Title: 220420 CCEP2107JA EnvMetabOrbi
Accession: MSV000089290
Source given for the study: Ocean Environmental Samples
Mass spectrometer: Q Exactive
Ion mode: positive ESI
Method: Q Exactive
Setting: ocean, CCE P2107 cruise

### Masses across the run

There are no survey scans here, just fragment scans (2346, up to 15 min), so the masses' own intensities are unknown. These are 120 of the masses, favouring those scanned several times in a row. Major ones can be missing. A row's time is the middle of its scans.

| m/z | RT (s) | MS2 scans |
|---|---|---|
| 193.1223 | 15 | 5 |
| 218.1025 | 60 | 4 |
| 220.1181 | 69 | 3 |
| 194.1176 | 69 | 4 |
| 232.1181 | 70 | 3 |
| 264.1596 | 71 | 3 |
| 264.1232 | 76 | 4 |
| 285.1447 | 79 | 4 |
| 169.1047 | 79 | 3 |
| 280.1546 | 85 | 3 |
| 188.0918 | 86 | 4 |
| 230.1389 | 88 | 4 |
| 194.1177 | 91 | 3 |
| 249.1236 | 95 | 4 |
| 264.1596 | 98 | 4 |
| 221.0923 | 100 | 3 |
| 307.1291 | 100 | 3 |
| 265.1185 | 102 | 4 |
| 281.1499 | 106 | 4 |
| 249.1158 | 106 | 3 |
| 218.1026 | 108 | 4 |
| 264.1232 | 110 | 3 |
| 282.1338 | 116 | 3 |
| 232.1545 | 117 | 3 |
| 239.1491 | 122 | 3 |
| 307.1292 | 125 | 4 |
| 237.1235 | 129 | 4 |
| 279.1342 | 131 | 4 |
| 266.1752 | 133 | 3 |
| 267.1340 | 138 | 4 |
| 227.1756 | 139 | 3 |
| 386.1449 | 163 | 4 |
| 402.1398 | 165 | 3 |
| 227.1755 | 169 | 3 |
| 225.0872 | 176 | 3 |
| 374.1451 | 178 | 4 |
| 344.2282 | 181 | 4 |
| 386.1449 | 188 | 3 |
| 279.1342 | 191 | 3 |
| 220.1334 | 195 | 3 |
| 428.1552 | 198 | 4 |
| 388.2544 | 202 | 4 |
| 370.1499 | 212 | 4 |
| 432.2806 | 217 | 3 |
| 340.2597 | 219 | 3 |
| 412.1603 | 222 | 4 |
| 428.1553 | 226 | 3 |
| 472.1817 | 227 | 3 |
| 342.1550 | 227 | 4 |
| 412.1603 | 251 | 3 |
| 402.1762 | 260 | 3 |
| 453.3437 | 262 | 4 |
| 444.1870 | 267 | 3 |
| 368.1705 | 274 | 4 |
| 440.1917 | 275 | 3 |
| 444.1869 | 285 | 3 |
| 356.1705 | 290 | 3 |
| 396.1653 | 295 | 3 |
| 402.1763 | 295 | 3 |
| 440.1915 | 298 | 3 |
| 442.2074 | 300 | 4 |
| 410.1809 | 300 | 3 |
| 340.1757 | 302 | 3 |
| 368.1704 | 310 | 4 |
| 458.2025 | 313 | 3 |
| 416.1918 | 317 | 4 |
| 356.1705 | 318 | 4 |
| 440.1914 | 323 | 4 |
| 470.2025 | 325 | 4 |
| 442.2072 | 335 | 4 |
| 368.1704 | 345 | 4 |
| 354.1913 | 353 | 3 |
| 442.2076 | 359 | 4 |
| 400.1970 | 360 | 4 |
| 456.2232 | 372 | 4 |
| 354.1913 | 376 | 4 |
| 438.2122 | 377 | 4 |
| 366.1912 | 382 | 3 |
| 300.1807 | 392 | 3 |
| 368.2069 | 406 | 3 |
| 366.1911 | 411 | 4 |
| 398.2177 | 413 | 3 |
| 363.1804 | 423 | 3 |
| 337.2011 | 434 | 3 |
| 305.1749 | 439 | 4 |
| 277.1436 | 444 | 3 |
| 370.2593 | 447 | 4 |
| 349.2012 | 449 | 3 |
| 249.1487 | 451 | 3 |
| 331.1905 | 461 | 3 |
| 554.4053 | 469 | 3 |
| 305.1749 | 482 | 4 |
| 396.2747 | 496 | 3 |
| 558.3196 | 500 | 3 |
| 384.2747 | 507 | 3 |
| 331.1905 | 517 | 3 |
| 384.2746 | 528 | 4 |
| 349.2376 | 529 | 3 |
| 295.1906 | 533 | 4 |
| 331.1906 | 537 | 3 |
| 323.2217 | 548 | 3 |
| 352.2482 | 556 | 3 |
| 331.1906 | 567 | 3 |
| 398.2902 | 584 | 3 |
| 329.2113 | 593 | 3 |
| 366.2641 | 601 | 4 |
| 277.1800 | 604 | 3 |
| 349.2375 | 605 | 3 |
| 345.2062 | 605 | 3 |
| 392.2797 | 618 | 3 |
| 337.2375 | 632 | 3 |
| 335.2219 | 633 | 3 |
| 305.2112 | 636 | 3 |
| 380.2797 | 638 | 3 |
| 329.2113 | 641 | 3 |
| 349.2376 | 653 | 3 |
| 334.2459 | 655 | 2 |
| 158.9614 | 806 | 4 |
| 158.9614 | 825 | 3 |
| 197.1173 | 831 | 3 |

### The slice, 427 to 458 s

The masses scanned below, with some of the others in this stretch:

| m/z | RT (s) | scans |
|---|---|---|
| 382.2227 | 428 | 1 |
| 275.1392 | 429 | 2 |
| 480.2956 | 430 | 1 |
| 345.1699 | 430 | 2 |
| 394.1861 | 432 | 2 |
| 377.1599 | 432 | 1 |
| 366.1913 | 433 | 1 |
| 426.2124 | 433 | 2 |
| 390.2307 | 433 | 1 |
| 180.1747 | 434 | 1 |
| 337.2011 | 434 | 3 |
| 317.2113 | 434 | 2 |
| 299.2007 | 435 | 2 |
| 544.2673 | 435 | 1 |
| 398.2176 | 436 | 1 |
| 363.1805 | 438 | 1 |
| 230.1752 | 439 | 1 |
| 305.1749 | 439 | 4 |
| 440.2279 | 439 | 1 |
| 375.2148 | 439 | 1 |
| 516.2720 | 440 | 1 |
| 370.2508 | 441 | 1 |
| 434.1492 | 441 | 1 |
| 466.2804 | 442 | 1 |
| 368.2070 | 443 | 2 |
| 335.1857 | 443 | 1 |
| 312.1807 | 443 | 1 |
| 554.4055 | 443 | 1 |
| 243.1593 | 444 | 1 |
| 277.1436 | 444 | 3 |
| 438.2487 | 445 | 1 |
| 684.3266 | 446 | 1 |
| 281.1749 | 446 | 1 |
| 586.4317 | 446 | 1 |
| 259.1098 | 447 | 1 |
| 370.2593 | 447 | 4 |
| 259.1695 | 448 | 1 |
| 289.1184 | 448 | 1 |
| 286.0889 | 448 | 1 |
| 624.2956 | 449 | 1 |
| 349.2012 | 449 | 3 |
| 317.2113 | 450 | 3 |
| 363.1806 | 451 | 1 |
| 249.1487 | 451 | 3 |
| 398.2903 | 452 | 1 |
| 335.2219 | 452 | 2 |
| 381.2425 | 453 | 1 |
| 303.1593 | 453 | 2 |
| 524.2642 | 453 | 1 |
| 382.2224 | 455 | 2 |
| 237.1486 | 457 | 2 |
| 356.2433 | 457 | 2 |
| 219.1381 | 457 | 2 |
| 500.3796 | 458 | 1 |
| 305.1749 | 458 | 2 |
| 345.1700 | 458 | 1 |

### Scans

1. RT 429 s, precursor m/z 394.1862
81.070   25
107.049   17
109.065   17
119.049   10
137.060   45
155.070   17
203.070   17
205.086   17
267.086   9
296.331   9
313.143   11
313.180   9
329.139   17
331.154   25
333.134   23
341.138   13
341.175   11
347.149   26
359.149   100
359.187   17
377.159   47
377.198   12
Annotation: Likely formula C20H24O7 ([M+NH4]+, ion C20H28NO7+).
Assigned peaks:
- 377.159 = C20H25O7+ (loss of NH3)
- 359.149 = C20H23O6+ (loss of H2O + NH3)
- 347.149 = C19H23O6+ (loss of CH5NO)
- 341.138 = C20H21O5+ (loss of 2 H2O + NH3)
- 333.134 = C18H21O6+ (loss of C2H7NO)
- 331.154 = C19H23O5+ (loss of CH5NO2)
- 329.139 = C19H21O5+
- 313.143 = C19H21O4+
- 267.086 = C13H15O6+
- 205.086 = C12H13O3+
- 203.070 = C12H11O3+
- 155.070 = C8H11O3+
- 137.060 = C8H9O2+
- 119.049 = C8H7O+
- 109.065 = C7H9O+
- 107.049 = C7H7O+
- 81.070 = C6H9+

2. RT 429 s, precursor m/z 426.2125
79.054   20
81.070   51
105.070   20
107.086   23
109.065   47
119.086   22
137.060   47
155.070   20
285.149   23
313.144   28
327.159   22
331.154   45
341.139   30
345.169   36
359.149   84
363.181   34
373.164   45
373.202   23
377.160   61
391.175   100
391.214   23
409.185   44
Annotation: Likely formula C21H28O8 ([M+NH4]+, ion C21H32NO8+).
Assigned peaks:
- 409.185 = C21H29O8+ (loss of NH3)
- 391.175 = C21H27O7+ (loss of H2O + NH3)
- 377.160 = C20H25O7+
- 373.164 = C21H25O6+ (loss of 2 H2O + NH3)
- 363.181 = C20H27O6+ (loss of CH5NO2)
- 359.149 = C20H23O6+
- 345.169 = C20H25O5+
- 341.139 = C20H21O5+
- 331.154 = C19H23O5+
- 327.159 = C20H23O4+
- 313.144 = C19H21O4+
- 285.149 = C18H21O3+
- 155.070 = C8H11O3+
- 137.060 = C8H9O2+
- 119.086 = C9H11+
- 109.065 = C7H9O+
- 107.086 = C8H11+
- 105.070 = C8H9+
- 81.070 = C6H9+
- 79.054 = C6H7+

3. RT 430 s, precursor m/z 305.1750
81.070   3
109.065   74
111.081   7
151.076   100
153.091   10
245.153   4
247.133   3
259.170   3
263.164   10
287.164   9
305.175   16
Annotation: Composition C18H25O4+; not identified further.
Assigned peaks:
- 305.175 = C18H25O4+ precursor
- 287.164 = C18H23O3+ (loss of H2O)
- 263.164 = C16H23O3+ (loss of C2H2O)
- 245.153 = C16H21O2+ (loss of C2H4O2)
- 153.091 = C9H13O2+
- 151.076 = C9H11O2+
- 111.081 = C7H11O+
- 109.065 = C7H9O+

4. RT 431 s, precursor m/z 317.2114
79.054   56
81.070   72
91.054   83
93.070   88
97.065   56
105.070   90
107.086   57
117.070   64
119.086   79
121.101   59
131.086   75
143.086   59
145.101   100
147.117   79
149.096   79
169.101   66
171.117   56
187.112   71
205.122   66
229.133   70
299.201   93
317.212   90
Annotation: Composition C20H29O3+; not identified further.
Assigned peaks:
- 317.212 = C20H29O3+ precursor
- 299.201 = C20H27O2+ (loss of H2O)
- 205.122 = C13H17O2+
- 187.112 = C13H15O+
- 171.117 = C13H15+
- 169.101 = C13H13+
- 149.096 = C10H13O+
- 147.117 = C11H15+
- 143.086 = C11H11+
- 119.086 = C9H11+
- 117.070 = C9H9+
- 107.086 = C8H11+
- 105.070 = C8H9+
- 97.065 = C6H9O+
- 93.070 = C7H9+
- 91.054 = C7H7+
- 81.070 = C6H9+
- 79.054 = C6H7+
Ranked candidates for C20H28O3 [M+H]+:
- CCC=CC=COC=CC=CCC=CCC=CCCCC(=O)O (0.07)
- CC=CC1CC2OC2C1C=CCC=CCC=CCCCC(=O)O (0.05)
- none of these (0.88)

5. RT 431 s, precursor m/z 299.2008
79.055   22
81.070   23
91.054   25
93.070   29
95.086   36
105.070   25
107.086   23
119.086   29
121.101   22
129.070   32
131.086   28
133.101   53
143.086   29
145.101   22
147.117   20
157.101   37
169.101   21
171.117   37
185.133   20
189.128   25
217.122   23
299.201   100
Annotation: Composition C20H27O2+; not identified further.
Assigned peaks:
- 299.201 = C20H27O2+ precursor
- 217.122 = C14H17O2+ (loss of C6H10)
- 189.128 = C13H17O+
- 185.133 = C14H17+
- 171.117 = C13H15+
- 169.101 = C13H13+
- 157.101 = C12H13+
- 147.117 = C11H15+
- 143.086 = C11H11+
- 129.070 = C10H9+
- 119.086 = C9H11+
- 107.086 = C8H11+
- 105.070 = C8H9+
- 95.086 = C7H11+
- 93.070 = C7H9+
- 91.054 = C7H7+
- 81.070 = C6H9+
- 79.055 = C6H7+

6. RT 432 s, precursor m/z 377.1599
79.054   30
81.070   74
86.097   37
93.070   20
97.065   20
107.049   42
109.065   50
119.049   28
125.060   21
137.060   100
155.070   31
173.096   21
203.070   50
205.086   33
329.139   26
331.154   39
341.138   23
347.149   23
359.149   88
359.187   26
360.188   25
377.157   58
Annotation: Comes out with scan 1, and the two masses fit one molecule, C20H24O7, as [M+NH4]+ there and [M+H]+ here. Without that clue: Precursor loses H2O to 359.149, CH2O to 347.149, 2 H2O to 341.138, CH2O2 to 331.154. Low-mass fragments fit 155.070 C8H11O3+, 137.060 C8H9O2+, 125.060 C7H9O2+, 109.065 C7H9O+, 107.049 C7H7O+, 97.065 C6H9O+, 93.070 C7H9+, 86.097 C5H12N+, 81.070 C6H9+, 79.054 C6H7+.

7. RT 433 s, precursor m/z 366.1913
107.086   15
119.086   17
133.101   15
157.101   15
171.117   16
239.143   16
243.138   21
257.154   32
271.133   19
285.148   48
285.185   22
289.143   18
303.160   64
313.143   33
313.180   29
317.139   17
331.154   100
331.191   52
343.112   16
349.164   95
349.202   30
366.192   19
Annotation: Likely formula C19H24O6 ([M+NH4]+, ion C19H28NO6+).
Assigned peaks:
- 366.192 = C19H28NO6+ precursor
- 349.164 = C19H25O6+ (loss of NH3)
- 331.154 = C19H23O5+ (loss of H2O + NH3)
- 317.139 = C18H21O5+
- 313.143 = C19H21O4+ (loss of 2 H2O + NH3)
- 303.160 = C18H23O4+ (loss of CH5NO2)
- 289.143 = C17H21O4+ (loss of C2H7NO2)
- 285.148 = C18H21O3+
- 271.133 = C17H19O3+
- 257.154 = C17H21O2+
- 243.138 = C16H19O2+
- 239.143 = C17H19O+
- 171.117 = C13H15+
- 157.101 = C12H13+
- 119.086 = C9H11+
- 107.086 = C8H11+

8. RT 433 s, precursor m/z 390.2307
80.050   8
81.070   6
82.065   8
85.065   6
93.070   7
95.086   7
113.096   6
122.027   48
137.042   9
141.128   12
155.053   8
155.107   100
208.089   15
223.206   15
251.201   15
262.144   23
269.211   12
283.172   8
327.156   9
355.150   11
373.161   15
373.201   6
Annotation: Likely formula C19H35NO5S ([M+H]+, ion C19H36NO5S+).
Assigned peaks:
- 283.172 = C16H27O2S+
- 269.211 = C16H29O3+
- 251.201 = C16H27O2+
- 223.206 = C15H27O+
- 155.107 = C9H15O2+
- 155.053 = C8H11OS+
- 141.128 = C9H17O+
- 137.042 = C8H9S+
- 122.027 = C3H8NO2S+
- 113.096 = C7H13O+
- 95.086 = C7H11+
- 93.070 = C7H9+
- 85.065 = C5H9O+
- 82.065 = C5H8N+
- 81.070 = C6H9+
- 80.050 = C5H6N+

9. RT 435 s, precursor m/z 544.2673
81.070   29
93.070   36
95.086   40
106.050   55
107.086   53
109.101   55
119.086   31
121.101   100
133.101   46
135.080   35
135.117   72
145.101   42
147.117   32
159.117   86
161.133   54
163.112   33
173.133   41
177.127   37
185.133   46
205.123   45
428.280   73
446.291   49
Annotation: Formula candidates: C26H43NO9P+ 0.68. The first would be C26H42NO9P as [M+H]+. Under C26H43NO9P+: fragment formulas: 446.291 C26H40NO5+, 205.123 C13H17O2+, 185.133 C14H17+, 177.127 C12H17O+, 173.133 C13H17+, 163.112 C11H15O+, 161.133 C12H17+, 159.117 C12H15+, 147.117 C11H15+, 135.117 C10H15+, 119.086 C9H11+, 109.101 C8H13+, 107.086 C8H11+, 106.050 C3H8NO3+, 95.086 C7H11+, 93.070 C7H9+, 81.070 C6H9+. Precursor loses H3PO4 to 446.291.

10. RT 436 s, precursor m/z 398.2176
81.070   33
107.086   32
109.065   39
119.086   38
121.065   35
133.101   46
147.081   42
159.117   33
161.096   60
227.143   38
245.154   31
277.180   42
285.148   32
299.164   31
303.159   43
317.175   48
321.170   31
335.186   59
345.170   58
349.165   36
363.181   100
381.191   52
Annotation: Likely formula C20H28O7 ([M+NH4]+, ion C20H32NO7+).
Assigned peaks:
- 381.191 = C20H29O7+ (loss of NH3)
- 363.181 = C20H27O6+ (loss of H2O + NH3)
- 349.165 = C19H25O6+
- 345.170 = C20H25O5+ (loss of 2 H2O + NH3)
- 335.186 = C19H27O5+ (loss of CH5NO2)
- 321.170 = C18H25O5+ (loss of C2H7NO2)
- 317.175 = C19H25O4+
- 303.159 = C18H23O4+
- 299.164 = C19H23O3+
- 285.148 = C18H21O3+
- 277.180 = C17H25O3+
- 245.154 = C16H21O2+
- 161.096 = C11H13O+
- 159.117 = C12H15+
- 147.081 = C10H11O+
- 121.065 = C8H9O+
- 119.086 = C9H11+
- 109.065 = C7H9O+
- 107.086 = C8H11+
- 81.070 = C6H9+

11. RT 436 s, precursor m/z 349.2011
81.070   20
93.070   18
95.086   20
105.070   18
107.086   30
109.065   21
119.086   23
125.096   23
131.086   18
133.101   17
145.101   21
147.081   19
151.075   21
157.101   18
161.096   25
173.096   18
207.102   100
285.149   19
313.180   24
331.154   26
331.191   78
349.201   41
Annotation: Composition C20H29O5+; not identified further.
Assigned peaks:
- 349.201 = C20H29O5+ precursor
- 331.191 = C20H27O4+ (loss of H2O)
- 313.180 = C20H25O3+ (loss of 2 H2O)
- 285.149 = C18H21O3+
- 207.102 = C12H15O3+
- 173.096 = C12H13O+
- 161.096 = C11H13O+
- 157.101 = C12H13+
- 151.075 = C9H11O2+
- 147.081 = C10H11O+
- 125.096 = C8H13O+
- 119.086 = C9H11+
- 109.065 = C7H9O+
- 107.086 = C8H11+
- 105.070 = C8H9+
- 95.086 = C7H11+
- 93.070 = C7H9+
- 81.070 = C6H9+

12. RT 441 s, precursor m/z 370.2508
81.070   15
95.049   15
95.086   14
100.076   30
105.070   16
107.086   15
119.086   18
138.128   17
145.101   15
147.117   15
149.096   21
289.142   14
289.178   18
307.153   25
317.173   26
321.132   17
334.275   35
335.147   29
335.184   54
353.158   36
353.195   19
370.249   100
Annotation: Precursor loses HCl to 334.275. Low-mass fragments fit 149.096 C10H13O+, 147.117 C11H15+, 138.128 C9H16N+, 119.086 C9H11+, 107.086 C8H11+, 105.070 C8H9+, 100.076 C5H10NO+, 95.086 C7H11+, 95.049 C6H7O+, 81.070 C6H9+.

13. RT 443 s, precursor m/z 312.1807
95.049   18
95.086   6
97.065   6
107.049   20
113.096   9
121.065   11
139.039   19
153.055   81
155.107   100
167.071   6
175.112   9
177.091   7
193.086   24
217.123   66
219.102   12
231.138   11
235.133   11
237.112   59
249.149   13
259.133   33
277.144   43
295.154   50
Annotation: Likely formula C16H22O5 ([M+NH4]+, ion C16H26NO5+).
Assigned peaks:
- 295.154 = C16H23O5+ (loss of NH3)
- 277.144 = C16H21O4+ (loss of H2O + NH3)
- 259.133 = C16H19O3+ (loss of 2 H2O + NH3)
- 249.149 = C15H21O3+ (loss of CH5NO2)
- 237.112 = C13H17O4+ (loss of C3H9NO)
- 235.133 = C14H19O3+ (loss of C2H7NO2)
- 231.138 = C15H19O2+
- 219.102 = C13H15O3+
- 217.123 = C14H17O2+
- 193.086 = C11H13O3+
- 177.091 = C11H13O2+
- 175.112 = C12H15O+
- 167.071 = C9H11O3+
- 155.107 = C9H15O2+
- 153.055 = C8H9O3+
- 139.039 = C7H7O3+
- 121.065 = C8H9O+
- 113.096 = C7H13O+
- 107.049 = C7H7O+
- 97.065 = C6H9O+
- 95.086 = C7H11+
- 95.049 = C6H7O+

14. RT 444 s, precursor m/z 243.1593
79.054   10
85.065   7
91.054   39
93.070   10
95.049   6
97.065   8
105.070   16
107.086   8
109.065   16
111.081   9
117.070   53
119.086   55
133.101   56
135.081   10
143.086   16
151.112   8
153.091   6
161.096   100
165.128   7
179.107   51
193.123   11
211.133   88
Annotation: Likely formula C13H22O4 ([M+H]+, ion C13H23O4+).
Assigned peaks:
- 211.133 = C12H19O3+ (loss of CH4O)
- 193.123 = C12H17O2+
- 179.107 = C11H15O2+
- 165.128 = C11H17O+ (loss of C2H6O3)
- 161.096 = C11H13O+
- 153.091 = C9H13O2+ (loss of C4H10O2)
- 151.112 = C10H15O+ (loss of C3H8O3)
- 143.086 = C11H11+
- 119.086 = C9H11+
- 117.070 = C9H9+
- 111.081 = C7H11O+
- 109.065 = C7H9O+
- 107.086 = C8H11+
- 105.070 = C8H9+
- 97.065 = C6H9O+
- 95.049 = C6H7O+
- 93.070 = C7H9+
- 91.054 = C7H7+
- 85.065 = C5H9O+
- 79.054 = C6H7+
Ranked candidates for C13H22O4 [M+H]+:
- dimethyl undec-3-enedioate, COC(=O)CC=CCCCCCCC(=O)OC (0.26)
- dimethyl 5-methylidenedecanedioate, C=C(CCCCC(=O)OC)CCCC(=O)OC (0.05)
- none of these (0.69)

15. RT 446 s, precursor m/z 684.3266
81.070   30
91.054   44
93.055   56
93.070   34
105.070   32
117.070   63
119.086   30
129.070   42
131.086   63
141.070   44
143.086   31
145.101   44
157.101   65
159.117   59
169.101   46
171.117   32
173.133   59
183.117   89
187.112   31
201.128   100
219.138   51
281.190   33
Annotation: Low-mass fragments fit 173.133 C13H17+, 171.117 C13H15+, 169.101 C13H13+, 159.117 C12H15+, 157.101 C12H13+, 143.086 C11H11+, 141.070 C11H9+, 129.070 C10H9+, 119.086 C9H11+, 117.070 C9H9+, 105.070 C8H9+, 93.070 C7H9+, 93.055 C3H9O3+, 91.054 C7H7+, 81.070 C6H9+.

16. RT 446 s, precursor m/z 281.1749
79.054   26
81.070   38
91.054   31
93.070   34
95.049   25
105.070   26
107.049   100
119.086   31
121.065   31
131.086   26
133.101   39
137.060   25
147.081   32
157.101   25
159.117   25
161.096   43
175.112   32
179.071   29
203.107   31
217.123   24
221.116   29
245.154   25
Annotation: Likely CC1CCCC=CC2CC(O)CC2C(O)C=CC(=O)O1 (C16H24O4, [M+H]+).
Assigned peaks:
- 245.154 = C16H21O2+ (loss of 2 H2O)
- 217.123 = C14H17O2+
- 203.107 = C13H15O2+
- 179.071 = C10H11O3+
- 175.112 = C12H15O+
- 161.096 = C11H13O+
- 159.117 = C12H15+
- 147.081 = C10H11O+
- 137.060 = C8H9O2+
- 121.065 = C8H9O+
- 119.086 = C9H11+
- 107.049 = C7H7O+
- 105.070 = C8H9+
- 95.049 = C6H7O+
- 93.070 = C7H9+
- 91.054 = C7H7+
- 81.070 = C6H9+
- 79.054 = C6H7+
Ranked candidates for C16H24O4 [M+H]+:
- CC1CCCC=CC2CC(O)CC2C(O)C=CC(=O)O1 (0.77)
- Pestalotheol C, CC(C)=CC=C1CC2OC(C(C)(C)O)CC23OC3C1O (0.04)
- none of these (0.19)

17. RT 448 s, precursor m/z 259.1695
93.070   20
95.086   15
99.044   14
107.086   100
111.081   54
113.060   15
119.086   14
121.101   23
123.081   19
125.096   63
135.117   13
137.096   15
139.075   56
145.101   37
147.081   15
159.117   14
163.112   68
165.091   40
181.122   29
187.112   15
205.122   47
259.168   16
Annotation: Composition C17H23O2+; not identified further.
Assigned peaks:
- 259.168 = C17H23O2+ precursor
- 205.122 = C13H17O2+ (loss of C4H6)
- 187.112 = C13H15O+ (loss of C4H8O)
- 181.122 = C11H17O2+ (loss of C6H6)
- 165.091 = C10H13O2+ (loss of C7H10)
- 163.112 = C11H15O+ (loss of C6H8O)
- 159.117 = C12H15+
- 147.081 = C10H11O+
- 139.075 = C8H11O2+
- 137.096 = C9H13O+
- 135.117 = C10H15+
- 125.096 = C8H13O+
- 123.081 = C8H11O+
- 119.086 = C9H11+
- 113.060 = C6H9O2+
- 111.081 = C7H11O+
- 107.086 = C8H11+
- 99.044 = C5H7O2+
- 95.086 = C7H11+
- 93.070 = C7H9+

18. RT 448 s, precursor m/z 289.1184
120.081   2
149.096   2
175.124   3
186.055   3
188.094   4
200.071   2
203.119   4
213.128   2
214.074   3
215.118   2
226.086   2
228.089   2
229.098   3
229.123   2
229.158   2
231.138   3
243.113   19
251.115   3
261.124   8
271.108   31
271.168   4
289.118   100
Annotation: Likely formula C15H16N2O4 ([M+H]+, ion C15H17N2O4+).
Assigned peaks:
- 289.118 = C15H17N2O4+ precursor
- 271.108 = C15H15N2O3+ (loss of H2O)
- 261.124 = C14H17N2O3+ (loss of CO)
- 243.113 = C14H15N2O2+ (loss of CH2O2)
- 229.098 = C13H13N2O2+ (loss of C2H4O2)
- 226.086 = C14H12NO2+ (loss of CH5NO2)
- 215.118 = C13H15N2O+ (loss of C2H2O3)
- 203.119 = C12H15N2O+ (loss of C3H2O3)
- 200.071 = C12H10NO2+ (loss of C3H7NO2)
- 188.094 = C11H12N2O+•
- 186.055 = C11H8NO2+
- 175.124 = C11H15N2+
- 149.096 = C10H13O+
- 120.081 = C8H10N+

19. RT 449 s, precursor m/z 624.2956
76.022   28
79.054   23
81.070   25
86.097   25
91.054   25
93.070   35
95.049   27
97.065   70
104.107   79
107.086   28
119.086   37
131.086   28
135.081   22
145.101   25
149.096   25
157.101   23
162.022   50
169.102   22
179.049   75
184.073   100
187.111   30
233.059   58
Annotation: Formula candidates: C30H46N3O9S+ 0.28. Low-mass fragments fit 169.102 C13H13+, 157.101 C12H13+, 149.096 C10H13O+, 119.086 C9H11+, 107.086 C8H11+, 104.107 C5H14NO+, 97.065 C6H9O+, 95.049 C6H7O+, 93.070 C7H9+, 91.054 C7H7+, 86.097 C5H12N+, 81.070 C6H9+, 79.054 C6H7+.

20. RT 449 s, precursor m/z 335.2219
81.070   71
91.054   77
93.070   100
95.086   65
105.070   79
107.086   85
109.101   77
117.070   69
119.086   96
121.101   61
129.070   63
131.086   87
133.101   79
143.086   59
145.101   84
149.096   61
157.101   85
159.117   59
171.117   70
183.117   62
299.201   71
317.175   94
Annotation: Likely formula C20H30O4 ([M+H]+, ion C20H31O4+).
Assigned peaks:
- 299.201 = C20H27O2+ (loss of 2 H2O)
- 183.117 = C14H15+
- 171.117 = C13H15+
- 159.117 = C12H15+
- 157.101 = C12H13+
- 149.096 = C10H13O+
- 143.086 = C11H11+
- 129.070 = C10H9+
- 119.086 = C9H11+
- 117.070 = C9H9+
- 109.101 = C8H13+
- 107.086 = C8H11+
- 105.070 = C8H9+
- 95.086 = C7H11+
- 93.070 = C7H9+
- 91.054 = C7H7+
- 81.070 = C6H9+

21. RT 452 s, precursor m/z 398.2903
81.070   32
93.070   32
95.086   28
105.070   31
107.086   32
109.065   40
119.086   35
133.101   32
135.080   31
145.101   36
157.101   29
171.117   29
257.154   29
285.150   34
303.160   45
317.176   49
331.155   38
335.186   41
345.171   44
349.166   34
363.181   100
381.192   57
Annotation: Likely formula C22H36O5 ([M+NH4]+, ion C22H40NO5+).
Assigned peaks:
- 171.117 = C13H15+
- 157.101 = C12H13+
- 119.086 = C9H11+
- 109.065 = C7H9O+
- 107.086 = C8H11+
- 105.070 = C8H9+
- 95.086 = C7H11+
- 93.070 = C7H9+
- 81.070 = C6H9+

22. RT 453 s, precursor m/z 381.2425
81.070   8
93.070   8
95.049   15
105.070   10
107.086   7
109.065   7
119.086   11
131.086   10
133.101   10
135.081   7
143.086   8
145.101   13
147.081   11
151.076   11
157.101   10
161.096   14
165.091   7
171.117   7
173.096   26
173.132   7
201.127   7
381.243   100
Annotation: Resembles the [M+H]+ spectrum of Gestodene (C#CC1(O)C=CC2C3CCC4=CC(=O)CCC4C3CCC21CC, m/z 311.2006); the precursor differs by +C4H6O. (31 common, 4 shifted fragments) Likely C25H32O3, observed as [M+H]+. Treat the relationship as a lead only.
Assigned peaks:
- 381.243 = C25H33O3+ precursor
- 201.127 = C14H17O+
- 173.132 = C13H17+
- 173.096 = C12H13O+
- 171.117 = C13H15+
- 161.096 = C11H13O+
- 157.101 = C12H13+
- 151.076 = C9H11O2+
- 147.081 = C10H11O+
- 143.086 = C11H11+
- 119.086 = C9H11+
- 109.065 = C7H9O+
- 107.086 = C8H11+
- 105.070 = C8H9+
- 93.070 = C7H9+
- 81.070 = C6H9+

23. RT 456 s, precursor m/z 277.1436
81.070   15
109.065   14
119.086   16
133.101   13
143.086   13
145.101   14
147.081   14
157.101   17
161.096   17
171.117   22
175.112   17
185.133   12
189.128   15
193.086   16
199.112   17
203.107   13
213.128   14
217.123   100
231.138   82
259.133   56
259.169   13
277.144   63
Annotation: This mass peaks at the same time as that of scan 13, and together they fit one molecule, C16H22O5, as [M+NH4]+ there and [M+H-H2O]+ here. The ion is then C16H21O4+.
Assigned peaks:
- 277.144 = C16H21O4+ precursor
- 259.133 = C16H19O3+ (loss of H2O)
- 231.138 = C15H19O2+ (loss of CH2O2)
- 217.123 = C14H17O2+ (loss of C2H4O2)
- 213.128 = C15H17O+ (loss of CH2O2 + H2O)
- 203.107 = C13H15O2+ (loss of C3H6O2)
- 199.112 = C14H15O+ (loss of C2H6O3)
- 193.086 = C11H13O3+ (loss of C5H8O)
- 189.128 = C13H17O+ (loss of C3H4O3)
- 185.133 = C14H17+ (loss of C2H4O4)
- 175.112 = C12H15O+
- 171.117 = C13H15+
- 161.096 = C11H13O+
- 157.101 = C12H13+
- 147.081 = C10H11O+
- 143.086 = C11H11+
- 119.086 = C9H11+
- 109.065 = C7H9O+
- 81.070 = C6H9+

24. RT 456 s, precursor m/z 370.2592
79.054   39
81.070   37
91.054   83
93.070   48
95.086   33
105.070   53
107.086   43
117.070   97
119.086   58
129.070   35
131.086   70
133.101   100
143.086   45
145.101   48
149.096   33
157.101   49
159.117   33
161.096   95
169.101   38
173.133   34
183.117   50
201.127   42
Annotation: Composition C20H36NO5+; not identified further.
Assigned peaks:
- 201.127 = C14H17O+
- 183.117 = C14H15+
- 173.133 = C13H17+
- 169.101 = C13H13+
- 161.096 = C11H13O+
- 159.117 = C12H15+
- 157.101 = C12H13+
- 149.096 = C10H13O+
- 143.086 = C11H11+
- 129.070 = C10H9+
- 119.086 = C9H11+
- 117.070 = C9H9+
- 107.086 = C8H11+
- 105.070 = C8H9+
- 95.086 = C7H11+
- 93.070 = C7H9+
- 91.054 = C7H7+
- 81.070 = C6H9+
- 79.054 = C6H7+

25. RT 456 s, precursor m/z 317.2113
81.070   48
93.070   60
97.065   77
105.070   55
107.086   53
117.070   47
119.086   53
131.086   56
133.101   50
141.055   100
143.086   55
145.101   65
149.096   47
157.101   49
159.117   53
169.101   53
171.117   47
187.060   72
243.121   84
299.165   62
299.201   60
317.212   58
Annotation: Composition C20H29O3+; not identified further.
Assigned peaks:
- 317.212 = C20H29O3+ precursor
- 299.201 = C20H27O2+ (loss of H2O)
- 171.117 = C13H15+
- 169.101 = C13H13+
- 159.117 = C12H15+
- 157.101 = C12H13+
- 149.096 = C10H13O+
- 143.086 = C11H11+
- 141.055 = C7H9O3+
- 119.086 = C9H11+
- 117.070 = C9H9+
- 107.086 = C8H11+
- 105.070 = C8H9+
- 97.065 = C6H9O+
- 93.070 = C7H9+
- 81.070 = C6H9+

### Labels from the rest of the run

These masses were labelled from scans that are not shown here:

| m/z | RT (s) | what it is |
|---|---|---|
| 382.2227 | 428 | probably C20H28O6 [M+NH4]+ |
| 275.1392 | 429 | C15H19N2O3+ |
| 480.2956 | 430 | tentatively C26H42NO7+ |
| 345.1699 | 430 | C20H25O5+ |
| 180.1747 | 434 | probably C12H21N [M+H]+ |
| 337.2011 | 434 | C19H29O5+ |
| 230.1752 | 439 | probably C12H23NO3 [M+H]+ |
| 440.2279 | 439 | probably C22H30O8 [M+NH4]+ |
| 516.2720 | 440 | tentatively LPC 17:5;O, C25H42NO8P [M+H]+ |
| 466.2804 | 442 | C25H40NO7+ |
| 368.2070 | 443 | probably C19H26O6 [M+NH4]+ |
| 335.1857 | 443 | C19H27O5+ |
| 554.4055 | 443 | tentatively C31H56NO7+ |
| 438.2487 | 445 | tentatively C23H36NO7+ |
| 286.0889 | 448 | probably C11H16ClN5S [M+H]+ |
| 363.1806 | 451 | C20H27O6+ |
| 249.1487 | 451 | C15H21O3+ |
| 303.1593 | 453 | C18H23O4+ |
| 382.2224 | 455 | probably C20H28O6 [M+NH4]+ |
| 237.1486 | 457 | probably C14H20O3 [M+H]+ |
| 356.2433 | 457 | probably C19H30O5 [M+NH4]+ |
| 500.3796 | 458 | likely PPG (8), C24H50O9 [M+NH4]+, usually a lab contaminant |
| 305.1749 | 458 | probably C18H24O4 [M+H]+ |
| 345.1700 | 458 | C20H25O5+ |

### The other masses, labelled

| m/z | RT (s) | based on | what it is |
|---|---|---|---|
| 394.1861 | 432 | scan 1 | probably C20H24O7 [M+NH4]+ |
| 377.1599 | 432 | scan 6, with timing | probably [M+H]+ of the molecule that gives 394.1861 (C20H24O7) |
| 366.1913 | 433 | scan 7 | probably C19H24O6 [M+NH4]+ |
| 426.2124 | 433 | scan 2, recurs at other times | probably C21H28O8 [M+NH4]+ (perhaps background, or a peak's tail) |
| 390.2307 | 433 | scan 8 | probably C19H35NO5S [M+H]+ |
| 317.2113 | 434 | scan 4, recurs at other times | C20H29O3+ (perhaps background, or a peak's tail) |
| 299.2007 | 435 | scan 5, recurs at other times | C20H27O2+ (perhaps background, or a peak's tail) |
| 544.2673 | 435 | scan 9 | no label |
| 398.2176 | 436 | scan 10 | probably C20H28O7 [M+NH4]+ |
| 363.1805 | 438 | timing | probably [M+H-H2O]+ of the molecule that gives 398.2176 (C20H28O7) |
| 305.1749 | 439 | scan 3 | C18H25O4+ |
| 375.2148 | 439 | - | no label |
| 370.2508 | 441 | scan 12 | no label |
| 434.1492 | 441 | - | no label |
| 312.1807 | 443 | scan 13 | probably C16H22O5 [M+NH4]+ |
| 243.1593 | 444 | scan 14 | probably C13H22O4 [M+H]+ |
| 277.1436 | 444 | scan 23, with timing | probably [M+H-H2O]+ of the molecule that gives 312.1807 (C16H22O5) |
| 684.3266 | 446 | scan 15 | no label |
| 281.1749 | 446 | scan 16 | likely CC1CCCC=CC2CC(O)CC2C(O)C=CC(=O)O1, C16H24O4 [M+H]+ |
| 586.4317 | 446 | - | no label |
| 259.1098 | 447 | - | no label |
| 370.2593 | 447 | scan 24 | C20H36NO5+ |
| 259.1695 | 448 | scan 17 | C17H23O2+ |
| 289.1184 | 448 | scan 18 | probably C15H16N2O4 [M+H]+ |
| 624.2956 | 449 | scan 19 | no label |
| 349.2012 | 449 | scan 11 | C20H29O5+ |
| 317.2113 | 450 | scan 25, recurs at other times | C20H29O3+ (perhaps background, or a peak's tail) |
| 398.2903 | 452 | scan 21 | probably C22H36O5 [M+NH4]+ |
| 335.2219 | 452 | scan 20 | probably C20H30O4 [M+H]+ |
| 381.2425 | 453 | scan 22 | probably C25H32O3 [M+H]+ |
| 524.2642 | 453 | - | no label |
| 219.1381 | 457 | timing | probably [M+H-H2O]+ of the molecule that gives 237.1486 (C14H20O3) |

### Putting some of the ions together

- At 432 s, 2 masses probably come from one molecule, C20H24O7: 394.1861 [M+NH4]+ and 377.1599 [M+H]+.
- At 436 s, 2 masses probably come from one molecule, C20H28O7: 398.2176 [M+NH4]+ and 363.1805 [M+H-H2O]+.
- At 443 s, 2 masses probably come from one molecule, C16H22O5: 312.1807 [M+NH4]+ and 277.1436 [M+H-H2O]+.
- At 457 s, 2 masses probably come from one molecule, C14H20O3: 237.1486 [M+H]+ and 219.1381 [M+H-H2O]+.